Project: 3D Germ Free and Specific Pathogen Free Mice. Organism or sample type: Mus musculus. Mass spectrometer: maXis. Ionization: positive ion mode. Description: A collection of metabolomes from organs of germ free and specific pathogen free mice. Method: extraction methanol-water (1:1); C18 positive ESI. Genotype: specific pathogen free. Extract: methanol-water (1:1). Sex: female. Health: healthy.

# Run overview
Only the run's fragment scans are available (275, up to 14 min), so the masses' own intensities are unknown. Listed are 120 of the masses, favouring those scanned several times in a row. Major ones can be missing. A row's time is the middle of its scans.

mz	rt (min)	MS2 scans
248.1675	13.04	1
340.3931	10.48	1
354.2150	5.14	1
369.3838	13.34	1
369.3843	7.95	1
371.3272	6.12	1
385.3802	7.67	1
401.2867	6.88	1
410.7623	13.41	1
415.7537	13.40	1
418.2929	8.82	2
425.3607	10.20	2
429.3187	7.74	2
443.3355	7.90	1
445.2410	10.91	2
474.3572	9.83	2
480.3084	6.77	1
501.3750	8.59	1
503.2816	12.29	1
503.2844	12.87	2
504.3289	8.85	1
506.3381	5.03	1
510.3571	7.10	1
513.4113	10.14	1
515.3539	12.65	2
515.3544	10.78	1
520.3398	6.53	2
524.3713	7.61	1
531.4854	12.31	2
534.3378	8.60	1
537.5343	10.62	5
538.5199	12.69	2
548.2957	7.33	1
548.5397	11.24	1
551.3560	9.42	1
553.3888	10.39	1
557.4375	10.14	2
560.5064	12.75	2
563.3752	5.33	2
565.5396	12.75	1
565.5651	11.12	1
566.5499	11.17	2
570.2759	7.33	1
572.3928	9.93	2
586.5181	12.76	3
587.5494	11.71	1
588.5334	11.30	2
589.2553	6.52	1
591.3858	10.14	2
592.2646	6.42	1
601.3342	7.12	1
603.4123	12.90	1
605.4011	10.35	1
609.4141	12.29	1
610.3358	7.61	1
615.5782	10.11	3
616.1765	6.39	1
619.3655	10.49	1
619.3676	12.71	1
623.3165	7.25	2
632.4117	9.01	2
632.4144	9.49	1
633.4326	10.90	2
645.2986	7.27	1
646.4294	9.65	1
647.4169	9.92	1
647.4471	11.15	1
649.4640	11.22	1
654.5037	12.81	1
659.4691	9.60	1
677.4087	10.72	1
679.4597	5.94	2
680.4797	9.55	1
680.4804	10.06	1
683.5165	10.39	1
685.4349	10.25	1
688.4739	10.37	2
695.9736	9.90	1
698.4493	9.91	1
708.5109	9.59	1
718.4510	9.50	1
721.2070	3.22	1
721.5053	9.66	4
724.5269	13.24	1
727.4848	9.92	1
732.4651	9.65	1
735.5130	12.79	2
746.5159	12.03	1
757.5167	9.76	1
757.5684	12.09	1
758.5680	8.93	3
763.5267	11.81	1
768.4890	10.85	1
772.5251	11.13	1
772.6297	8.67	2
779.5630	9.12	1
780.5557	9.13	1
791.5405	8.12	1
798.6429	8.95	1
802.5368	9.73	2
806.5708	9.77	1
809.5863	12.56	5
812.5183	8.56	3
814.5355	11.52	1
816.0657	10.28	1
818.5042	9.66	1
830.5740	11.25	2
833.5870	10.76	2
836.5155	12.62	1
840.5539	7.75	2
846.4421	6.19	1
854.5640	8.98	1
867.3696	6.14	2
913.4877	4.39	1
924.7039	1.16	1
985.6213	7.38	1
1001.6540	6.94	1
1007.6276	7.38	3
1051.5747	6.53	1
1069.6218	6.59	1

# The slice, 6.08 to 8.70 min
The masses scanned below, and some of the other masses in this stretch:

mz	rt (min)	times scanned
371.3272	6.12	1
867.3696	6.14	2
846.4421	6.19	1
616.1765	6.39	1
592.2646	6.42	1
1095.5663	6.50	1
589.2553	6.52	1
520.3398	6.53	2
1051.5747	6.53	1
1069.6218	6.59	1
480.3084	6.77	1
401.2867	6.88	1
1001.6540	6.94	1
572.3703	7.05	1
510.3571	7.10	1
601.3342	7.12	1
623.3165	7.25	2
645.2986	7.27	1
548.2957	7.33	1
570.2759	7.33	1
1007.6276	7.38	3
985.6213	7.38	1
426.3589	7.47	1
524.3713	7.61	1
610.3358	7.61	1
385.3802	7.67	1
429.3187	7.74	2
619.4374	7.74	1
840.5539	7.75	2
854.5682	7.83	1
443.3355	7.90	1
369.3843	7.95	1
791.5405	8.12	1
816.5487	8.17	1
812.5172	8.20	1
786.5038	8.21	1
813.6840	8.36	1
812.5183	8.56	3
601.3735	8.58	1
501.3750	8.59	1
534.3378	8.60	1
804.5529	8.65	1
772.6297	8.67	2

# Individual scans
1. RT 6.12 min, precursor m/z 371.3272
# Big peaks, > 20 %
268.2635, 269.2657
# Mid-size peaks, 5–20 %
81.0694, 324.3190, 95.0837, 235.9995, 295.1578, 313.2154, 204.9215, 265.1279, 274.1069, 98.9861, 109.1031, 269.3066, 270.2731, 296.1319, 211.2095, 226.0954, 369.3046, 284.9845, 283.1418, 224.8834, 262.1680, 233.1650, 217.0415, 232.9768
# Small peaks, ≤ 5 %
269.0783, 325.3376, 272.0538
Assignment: Composition C21H43N2O3+; not identified further. Estimated probability 0.96.
Peaks: 81.0694: C6H9+; 268.2635: C17H34NO+ (loss of C4H9NO2)

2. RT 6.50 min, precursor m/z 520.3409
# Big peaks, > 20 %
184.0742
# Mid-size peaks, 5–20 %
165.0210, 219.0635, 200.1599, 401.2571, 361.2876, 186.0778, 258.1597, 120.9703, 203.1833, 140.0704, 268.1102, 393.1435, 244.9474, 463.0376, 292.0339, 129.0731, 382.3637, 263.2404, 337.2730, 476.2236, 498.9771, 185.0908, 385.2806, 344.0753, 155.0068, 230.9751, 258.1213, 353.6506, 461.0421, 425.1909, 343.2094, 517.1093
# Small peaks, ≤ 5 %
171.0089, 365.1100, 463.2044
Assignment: Best ion formula, uncertain: C26H51NO7P+. Estimated probability 0.59.
Peaks: 140.0704: C7H10NO2+; 184.0742: C5H15NO4P+; 219.0635: C5H16O7P+; 268.1102: C13H19NO3P+; 337.2730: C21H37O3+ (loss of C5H14NO4P); 361.2876: C20H42O3P+ (loss of C6H9NO4)

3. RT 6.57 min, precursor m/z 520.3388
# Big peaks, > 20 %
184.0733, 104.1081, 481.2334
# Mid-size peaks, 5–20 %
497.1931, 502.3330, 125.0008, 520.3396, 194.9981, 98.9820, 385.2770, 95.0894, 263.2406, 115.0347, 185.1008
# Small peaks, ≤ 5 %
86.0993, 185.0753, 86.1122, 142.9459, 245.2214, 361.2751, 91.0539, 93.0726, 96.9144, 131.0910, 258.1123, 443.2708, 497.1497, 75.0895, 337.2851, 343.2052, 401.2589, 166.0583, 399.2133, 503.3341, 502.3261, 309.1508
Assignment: Fragments are those of a lysophosphatidylcholine. Mass fits LPC 18:2, C26H50NO7P, as [M+H]+.
Peaks: 91.0539: C7H7+; 184.0733: C5H15NO4P+; 361.2751: C23H37O3+; 520.3396: precursor

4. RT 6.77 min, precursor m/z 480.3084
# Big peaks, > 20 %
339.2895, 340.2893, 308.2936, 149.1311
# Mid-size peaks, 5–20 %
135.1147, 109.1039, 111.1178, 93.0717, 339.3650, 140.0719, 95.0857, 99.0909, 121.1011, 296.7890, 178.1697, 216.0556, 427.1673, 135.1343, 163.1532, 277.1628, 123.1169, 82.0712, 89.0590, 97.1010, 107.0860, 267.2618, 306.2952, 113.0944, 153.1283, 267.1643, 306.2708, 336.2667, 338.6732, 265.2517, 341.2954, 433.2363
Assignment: [M+H]+ of LPE 18:1, C23H46NO7P (rule-based lipid annotation).
Peaks: 89.0590: C4H9O2+; 95.0857: C7H11+; 97.1010: C7H13+; 107.0860: C8H11+; 111.1178: C8H15+; 121.1011: C9H13+; 123.1169: C9H15+; 153.1283: C10H17O+; 265.2517: C18H33O+; 308.2936: C20H38NO+ (loss of C3H9O6P); 336.2667: C17H39NO3P+ (loss of C6H8O4); 339.2895: C21H39O3+ (loss of C2H8NO4P)

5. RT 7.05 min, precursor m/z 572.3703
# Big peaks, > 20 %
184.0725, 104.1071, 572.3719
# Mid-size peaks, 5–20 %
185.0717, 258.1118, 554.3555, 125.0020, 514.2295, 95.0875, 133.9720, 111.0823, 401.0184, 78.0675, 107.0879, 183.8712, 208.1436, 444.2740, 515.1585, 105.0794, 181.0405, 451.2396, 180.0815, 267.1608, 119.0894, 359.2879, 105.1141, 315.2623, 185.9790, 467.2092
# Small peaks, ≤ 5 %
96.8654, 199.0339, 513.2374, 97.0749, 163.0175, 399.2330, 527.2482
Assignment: Level 3: LPC 22:4 | C30H54NO7P | [M+H]+. The chain is known only by its carbons and double bonds.
Peaks: 104.1071: C5H14NO+; 180.0815: C13H10N+; 184.0725: C5H15NO4P+; 185.9790: C2H5NO7P+; 258.1118: C15H16NO3+; 572.3719: precursor

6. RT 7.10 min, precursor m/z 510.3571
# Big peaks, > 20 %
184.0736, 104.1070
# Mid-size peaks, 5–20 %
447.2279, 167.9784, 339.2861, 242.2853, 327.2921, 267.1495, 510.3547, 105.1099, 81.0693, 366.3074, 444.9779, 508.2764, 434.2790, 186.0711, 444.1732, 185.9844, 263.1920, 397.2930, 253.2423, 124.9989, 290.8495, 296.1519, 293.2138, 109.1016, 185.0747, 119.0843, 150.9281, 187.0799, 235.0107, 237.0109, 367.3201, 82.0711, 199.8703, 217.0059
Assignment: LPC 17:0, C25H52NO7P, [M+H]+; lysophosphatidylcholine by its class-specific fragments.
Peaks: 81.0693: C6H9+; 104.1070: C5H14NO+; 109.1016: C8H13+; 124.9989: C2H6O4P+; 184.0736: C5H15NO4P+; 242.2853: C16H36N+; 327.2921: C23H37N+•; 367.3201: C23H43O3+; 510.3547: precursor

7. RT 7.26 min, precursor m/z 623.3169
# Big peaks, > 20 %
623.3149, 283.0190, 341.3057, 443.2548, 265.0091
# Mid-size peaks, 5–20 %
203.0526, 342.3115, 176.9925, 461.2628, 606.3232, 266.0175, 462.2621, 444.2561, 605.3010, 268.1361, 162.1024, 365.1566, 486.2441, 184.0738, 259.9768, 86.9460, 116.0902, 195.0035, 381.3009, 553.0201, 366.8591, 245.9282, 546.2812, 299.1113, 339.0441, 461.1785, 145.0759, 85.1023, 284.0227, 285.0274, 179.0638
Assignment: Likely the lipid LPI 18:0 (C27H53O12P, [M+Na]+). Estimated probability 0.81.
Peaks: 176.9925: C3H7NaO5P+; 195.0035: C3H9NaO6P+; 203.0526: C6H12NaO6+; 283.0190: C6H13NaO9P+; 341.3057: C21H41O3+; 365.1566: C12H30O10P+; 381.3009: C23H41O4+; 443.2548: C21H41NaO6P+ (loss of C6H12O6); 461.2628: C21H43NaO7P+ (loss of C6H10O5); 462.2621: C26H38O7+•; 623.3149: precursor

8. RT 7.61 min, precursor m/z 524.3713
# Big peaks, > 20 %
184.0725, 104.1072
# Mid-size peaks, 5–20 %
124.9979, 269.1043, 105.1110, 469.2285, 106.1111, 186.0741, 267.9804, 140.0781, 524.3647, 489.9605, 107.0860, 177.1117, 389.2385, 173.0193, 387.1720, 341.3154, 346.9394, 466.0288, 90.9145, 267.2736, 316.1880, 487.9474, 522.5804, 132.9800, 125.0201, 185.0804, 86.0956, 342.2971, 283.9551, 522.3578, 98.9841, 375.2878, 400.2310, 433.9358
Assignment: Lipid: LPC 18:0 (C26H54NO7P, [M+H]+). The spectrum gives chain length, not branching or attachment site.
Peaks: 86.0956: C5H12N+; 98.9841: H4O4P+; 104.1072: C5H14NO+; 107.0860: C8H11+; 184.0725: C5H15NO4P+; 185.0804: C9H13O4+; 316.1880: C12H31NO6P+; 375.2878: C24H39O3+

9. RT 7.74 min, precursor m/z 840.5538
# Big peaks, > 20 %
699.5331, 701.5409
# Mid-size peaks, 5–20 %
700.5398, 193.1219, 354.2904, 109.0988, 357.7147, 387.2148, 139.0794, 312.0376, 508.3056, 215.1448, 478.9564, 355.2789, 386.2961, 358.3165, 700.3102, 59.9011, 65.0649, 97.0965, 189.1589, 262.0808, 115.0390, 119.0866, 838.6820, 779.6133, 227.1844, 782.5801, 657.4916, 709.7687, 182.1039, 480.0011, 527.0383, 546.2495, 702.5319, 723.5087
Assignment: [M+H]+ of PE 44:10, C49H78NO8P (rule-based lipid annotation).
Peaks: 115.0390: C5H7O3+; 193.1219: C12H17O2+; 312.0376: C13H13O7P+•; 723.5087: C45H72O5P+ (loss of C4H7NO3)

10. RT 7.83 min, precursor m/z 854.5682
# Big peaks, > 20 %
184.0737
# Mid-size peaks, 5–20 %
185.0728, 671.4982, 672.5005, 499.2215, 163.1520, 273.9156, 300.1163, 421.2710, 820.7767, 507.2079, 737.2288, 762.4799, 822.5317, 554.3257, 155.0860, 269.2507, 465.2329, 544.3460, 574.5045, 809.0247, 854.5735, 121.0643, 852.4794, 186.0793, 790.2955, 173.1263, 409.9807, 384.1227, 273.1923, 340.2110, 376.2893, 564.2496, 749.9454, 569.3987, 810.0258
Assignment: Level 3: PC 42:10 | C50H80NO8P | [M+H]+.
Peaks: 121.0643: C8H9O+; 155.0860: C12H11+; 184.0737: C5H15NO4P+; 340.2110: C18H30NO5+; 421.2710: C21H42O6P+; 499.2215: C28H36O6P+; 554.3257: C29H49NO7P+; 672.5005: C44H66NO4+ (loss of C6H15O4P); 854.5735: precursor

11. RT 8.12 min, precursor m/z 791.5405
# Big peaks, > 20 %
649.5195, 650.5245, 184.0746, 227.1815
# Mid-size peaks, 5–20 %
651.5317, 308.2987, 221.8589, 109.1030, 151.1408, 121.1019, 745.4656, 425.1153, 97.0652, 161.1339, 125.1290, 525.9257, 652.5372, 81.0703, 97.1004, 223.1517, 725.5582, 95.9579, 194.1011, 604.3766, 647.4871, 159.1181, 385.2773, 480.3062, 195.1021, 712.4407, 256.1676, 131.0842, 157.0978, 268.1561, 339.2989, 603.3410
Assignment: Small ions: 121.1019 C9H13+, 97.1004 C7H13+, 97.0652 C6H9O+, 81.0703 C6H9+. No formula scored well. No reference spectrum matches.

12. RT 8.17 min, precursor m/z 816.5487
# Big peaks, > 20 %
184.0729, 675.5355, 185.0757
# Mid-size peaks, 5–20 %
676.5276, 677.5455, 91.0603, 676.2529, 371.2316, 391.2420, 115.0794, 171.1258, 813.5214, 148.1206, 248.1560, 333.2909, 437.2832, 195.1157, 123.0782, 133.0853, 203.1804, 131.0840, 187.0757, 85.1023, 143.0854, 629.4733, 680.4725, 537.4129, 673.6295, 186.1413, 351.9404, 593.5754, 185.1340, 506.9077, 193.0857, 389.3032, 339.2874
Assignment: Formula only (level 4): ion C47H79NO8P+; adduct uncertain.
Peaks: 143.0854: C11H11+; 184.0729: C5H15NO4P+; 187.0757: C12H11O2+; 193.0857: C11H13O3+; 195.1157: C15H15+; 203.1804: C15H23+; 339.2874: C21H39O3+; 389.3032: C25H41O3+; 675.5355: C45H71O4+ (loss of C2H8NO4P)

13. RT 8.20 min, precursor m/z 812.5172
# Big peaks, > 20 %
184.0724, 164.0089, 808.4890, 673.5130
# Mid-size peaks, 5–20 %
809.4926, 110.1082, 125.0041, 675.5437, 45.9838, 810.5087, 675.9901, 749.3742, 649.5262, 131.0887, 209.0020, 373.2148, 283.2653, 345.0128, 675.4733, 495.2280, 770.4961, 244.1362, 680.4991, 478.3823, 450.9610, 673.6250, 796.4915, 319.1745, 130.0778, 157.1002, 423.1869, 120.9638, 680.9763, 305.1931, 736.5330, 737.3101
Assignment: Best ion formula, uncertain: C45H76NNaO8P+. This ion alone may not settle the call. Estimated probability 0.62.
Peaks: 157.1002: C12H13+; 164.0089: C2H8NNaO4P+; 345.0128: C14H11NaO7P+; 495.2280: C27H37NaO5P+; 796.4915: C44H72NNaO8P+ (loss of CH4)

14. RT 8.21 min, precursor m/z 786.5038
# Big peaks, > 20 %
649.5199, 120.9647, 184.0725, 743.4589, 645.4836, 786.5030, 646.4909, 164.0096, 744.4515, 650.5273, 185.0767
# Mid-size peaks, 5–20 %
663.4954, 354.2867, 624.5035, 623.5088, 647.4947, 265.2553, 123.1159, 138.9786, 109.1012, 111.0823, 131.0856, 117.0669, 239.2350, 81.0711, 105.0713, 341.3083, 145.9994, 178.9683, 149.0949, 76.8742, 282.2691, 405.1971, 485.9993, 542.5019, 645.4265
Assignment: Best ion formula, uncertain: C43H74NNaO8P+. Estimated probability 0.57.
Peaks: 109.1012: C8H13+; 123.1159: C9H15+; 131.0856: C10H11+; 138.9786: C2H4O5P+; 145.9994: C4H5NO3P+; 743.4589: C41H69NaO8P+ (loss of C2H5N); 786.5030: precursor

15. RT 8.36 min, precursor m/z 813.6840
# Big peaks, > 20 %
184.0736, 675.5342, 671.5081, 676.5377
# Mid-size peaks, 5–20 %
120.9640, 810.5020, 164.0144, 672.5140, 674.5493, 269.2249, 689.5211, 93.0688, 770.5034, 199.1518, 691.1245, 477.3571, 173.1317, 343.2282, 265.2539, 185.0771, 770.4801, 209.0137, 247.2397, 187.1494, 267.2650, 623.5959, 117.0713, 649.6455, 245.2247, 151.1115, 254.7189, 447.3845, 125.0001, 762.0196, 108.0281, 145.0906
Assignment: Lipid: SM 42:2;O2 (C47H93N2O6P, [M+H]+).
Peaks: 125.0001: C2H6O4P+; 151.1115: C10H15O+; 173.1317: C13H17+; 184.0736: C5H15NO4P+; 265.2539: C18H33O+; 269.2249: C20H29+; 649.6455: C43H85O3+ (loss of C4H9N2O3P); 671.5081: C37H72N2O6P+ (loss of C10H22); 674.5493: C38H77NO6P+ (loss of C9H17N)

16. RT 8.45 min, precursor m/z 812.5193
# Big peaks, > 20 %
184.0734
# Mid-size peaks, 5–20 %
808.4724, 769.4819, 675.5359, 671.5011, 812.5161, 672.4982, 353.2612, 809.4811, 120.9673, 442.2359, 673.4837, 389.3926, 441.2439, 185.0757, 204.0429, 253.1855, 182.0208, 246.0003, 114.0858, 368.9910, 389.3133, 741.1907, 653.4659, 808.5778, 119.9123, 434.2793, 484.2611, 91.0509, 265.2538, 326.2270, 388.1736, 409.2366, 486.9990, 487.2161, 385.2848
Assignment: Best ion formula, uncertain: C47H75NO8P+. Estimated probability 0.57.
Peaks: 182.0208: C4H9NO5P+; 184.0734: C5H15NO4P+; 204.0429: C7H11NO4P+; 265.2538: C18H33O+; 385.2848: C22H42O3P+; 441.2439: C30H33O3+; 484.2611: C28H39NO4P+; 675.5359: C45H71O4+ (loss of C2H4NO4P); 769.4819: C45H70O8P+ (loss of C2H5N); 812.5161: precursor

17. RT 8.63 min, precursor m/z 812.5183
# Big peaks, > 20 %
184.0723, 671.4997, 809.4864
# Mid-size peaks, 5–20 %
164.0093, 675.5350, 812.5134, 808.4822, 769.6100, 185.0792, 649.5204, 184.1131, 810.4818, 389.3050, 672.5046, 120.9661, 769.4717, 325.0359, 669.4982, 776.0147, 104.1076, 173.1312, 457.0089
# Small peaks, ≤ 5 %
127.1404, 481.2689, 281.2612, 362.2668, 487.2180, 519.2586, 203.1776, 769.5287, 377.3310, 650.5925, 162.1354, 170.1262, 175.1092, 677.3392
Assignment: Best ion formula, uncertain: C45H76NNaO8P+. Estimated probability 0.57. Likely class: Glycerophospholipids.
Peaks: 104.1076: C5H14NO+; 164.0093: C2H8NNaO4P+; 175.1092: C10H16NaO+; 184.1131: C13H14N+; 185.0792: C7H14NaO4+; 812.5134: precursor

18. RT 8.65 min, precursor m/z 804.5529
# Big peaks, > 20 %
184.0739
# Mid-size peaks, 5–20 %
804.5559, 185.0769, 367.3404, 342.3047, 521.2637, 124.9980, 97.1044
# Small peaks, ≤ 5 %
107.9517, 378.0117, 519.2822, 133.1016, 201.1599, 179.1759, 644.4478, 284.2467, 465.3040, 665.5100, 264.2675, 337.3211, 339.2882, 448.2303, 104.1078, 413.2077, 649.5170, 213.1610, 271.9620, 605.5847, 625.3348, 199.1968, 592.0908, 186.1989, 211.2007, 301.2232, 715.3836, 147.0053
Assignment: PC 38:7, C46H78NO8P, [M+H]+; phosphatidylcholine by its class-specific fragments.
Peaks: 133.1016: C10H13+; 184.0739: C5H15NO4P+; 521.2637: C28H42O7P+; 804.5559: precursor

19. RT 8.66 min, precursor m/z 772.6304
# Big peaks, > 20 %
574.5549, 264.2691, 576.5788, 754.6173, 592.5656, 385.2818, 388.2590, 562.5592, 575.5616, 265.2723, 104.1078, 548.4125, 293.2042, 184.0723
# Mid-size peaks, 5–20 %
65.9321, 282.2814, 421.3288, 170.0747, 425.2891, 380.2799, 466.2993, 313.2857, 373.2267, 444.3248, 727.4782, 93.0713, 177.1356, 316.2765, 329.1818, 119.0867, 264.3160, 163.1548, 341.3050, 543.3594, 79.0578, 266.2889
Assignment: Ion C44H86NO9+, likely [M+H]+ of C44H85NO9; structure open. Estimated probability 0.88.
Peaks: 104.1078: C5H14NO+; 264.2691: C18H34N+; 316.2765: C22H36O+•; 329.1818: C13H29O9+; 341.3050: C21H41O3+; 373.2267: C22H31NO4+•; 380.2799: C22H38NO4+; 388.2590: C24H36O4+•; 421.3288: C26H45O4+; 466.2993: C22H44NO9+; 548.4125: C29H58NO8+; 562.5592: C37H72NO2+; 574.5549: C38H72NO2+ (loss of C6H14O7); 592.5656: C38H74NO3+ (loss of C6H12O6); 754.6173: C44H84NO8+ (loss of H2O)

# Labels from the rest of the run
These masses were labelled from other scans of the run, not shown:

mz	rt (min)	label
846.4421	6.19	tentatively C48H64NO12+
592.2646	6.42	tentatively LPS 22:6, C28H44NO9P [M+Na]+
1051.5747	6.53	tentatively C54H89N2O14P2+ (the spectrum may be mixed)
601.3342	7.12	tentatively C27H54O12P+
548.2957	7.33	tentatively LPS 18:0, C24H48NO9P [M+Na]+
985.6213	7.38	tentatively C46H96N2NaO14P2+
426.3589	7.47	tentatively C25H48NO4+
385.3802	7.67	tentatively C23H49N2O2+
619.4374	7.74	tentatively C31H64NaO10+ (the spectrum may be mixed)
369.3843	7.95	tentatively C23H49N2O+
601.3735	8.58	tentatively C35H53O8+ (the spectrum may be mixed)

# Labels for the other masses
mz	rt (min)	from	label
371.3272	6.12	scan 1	C21H43N2O3+
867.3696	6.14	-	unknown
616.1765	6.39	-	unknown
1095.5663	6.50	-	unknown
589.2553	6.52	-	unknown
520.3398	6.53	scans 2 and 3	LPC 18:2, C26H50NO7P [M+H]+
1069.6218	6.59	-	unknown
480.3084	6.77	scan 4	LPE 18:1, C23H46NO7P [M+H]+
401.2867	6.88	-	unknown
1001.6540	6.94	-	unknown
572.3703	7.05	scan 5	LPC 22:4, C30H54NO7P [M+H]+
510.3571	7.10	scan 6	LPC 17:0, C25H52NO7P [M+H]+
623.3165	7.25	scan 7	likely LPI 18:0, C27H53O12P [M+Na]+
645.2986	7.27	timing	probably [M+2Na-H]+ of the molecule that gives 623.3165 (likely LPI 18:0)
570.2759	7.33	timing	probably [M+2Na-H]+ of the molecule that gives 548.2957 (tentatively LPS 18:0)
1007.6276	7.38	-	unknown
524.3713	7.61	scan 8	LPC 18:0, C26H54NO7P [M+H]+
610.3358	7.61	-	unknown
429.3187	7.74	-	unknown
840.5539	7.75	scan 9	PE 44:10, C49H78NO8P [M+H]+
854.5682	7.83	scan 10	PC 42:10, C50H80NO8P [M+H]+
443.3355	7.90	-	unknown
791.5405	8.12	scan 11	unknown
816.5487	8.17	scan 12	C47H79NO8P+
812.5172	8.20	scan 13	tentatively C45H76NNaO8P+
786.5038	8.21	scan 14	tentatively C43H74NNaO8P+
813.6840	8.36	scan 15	SM 42:2;O2, C47H93N2O6P [M+H]+
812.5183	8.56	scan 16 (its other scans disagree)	tentatively C47H75NO8P+
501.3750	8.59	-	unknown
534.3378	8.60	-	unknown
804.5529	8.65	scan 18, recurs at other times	PC 38:7, C46H78NO8P [M+H]+ (perhaps background, or a peak's tail)
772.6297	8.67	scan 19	probably C44H85NO9 [M+H]+

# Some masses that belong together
- At 7.25 min, 2 masses probably come from one molecule, likely LPI 18:0 (C27H53O12P): 623.3165 [M+Na]+ and 645.2986 [M+2Na-H]+.
- At 7.33 min, 2 masses probably come from one molecule, tentatively LPS 18:0 (C24H48NO9P): 548.2957 [M+Na]+ and 570.2759 [M+2Na-H]+.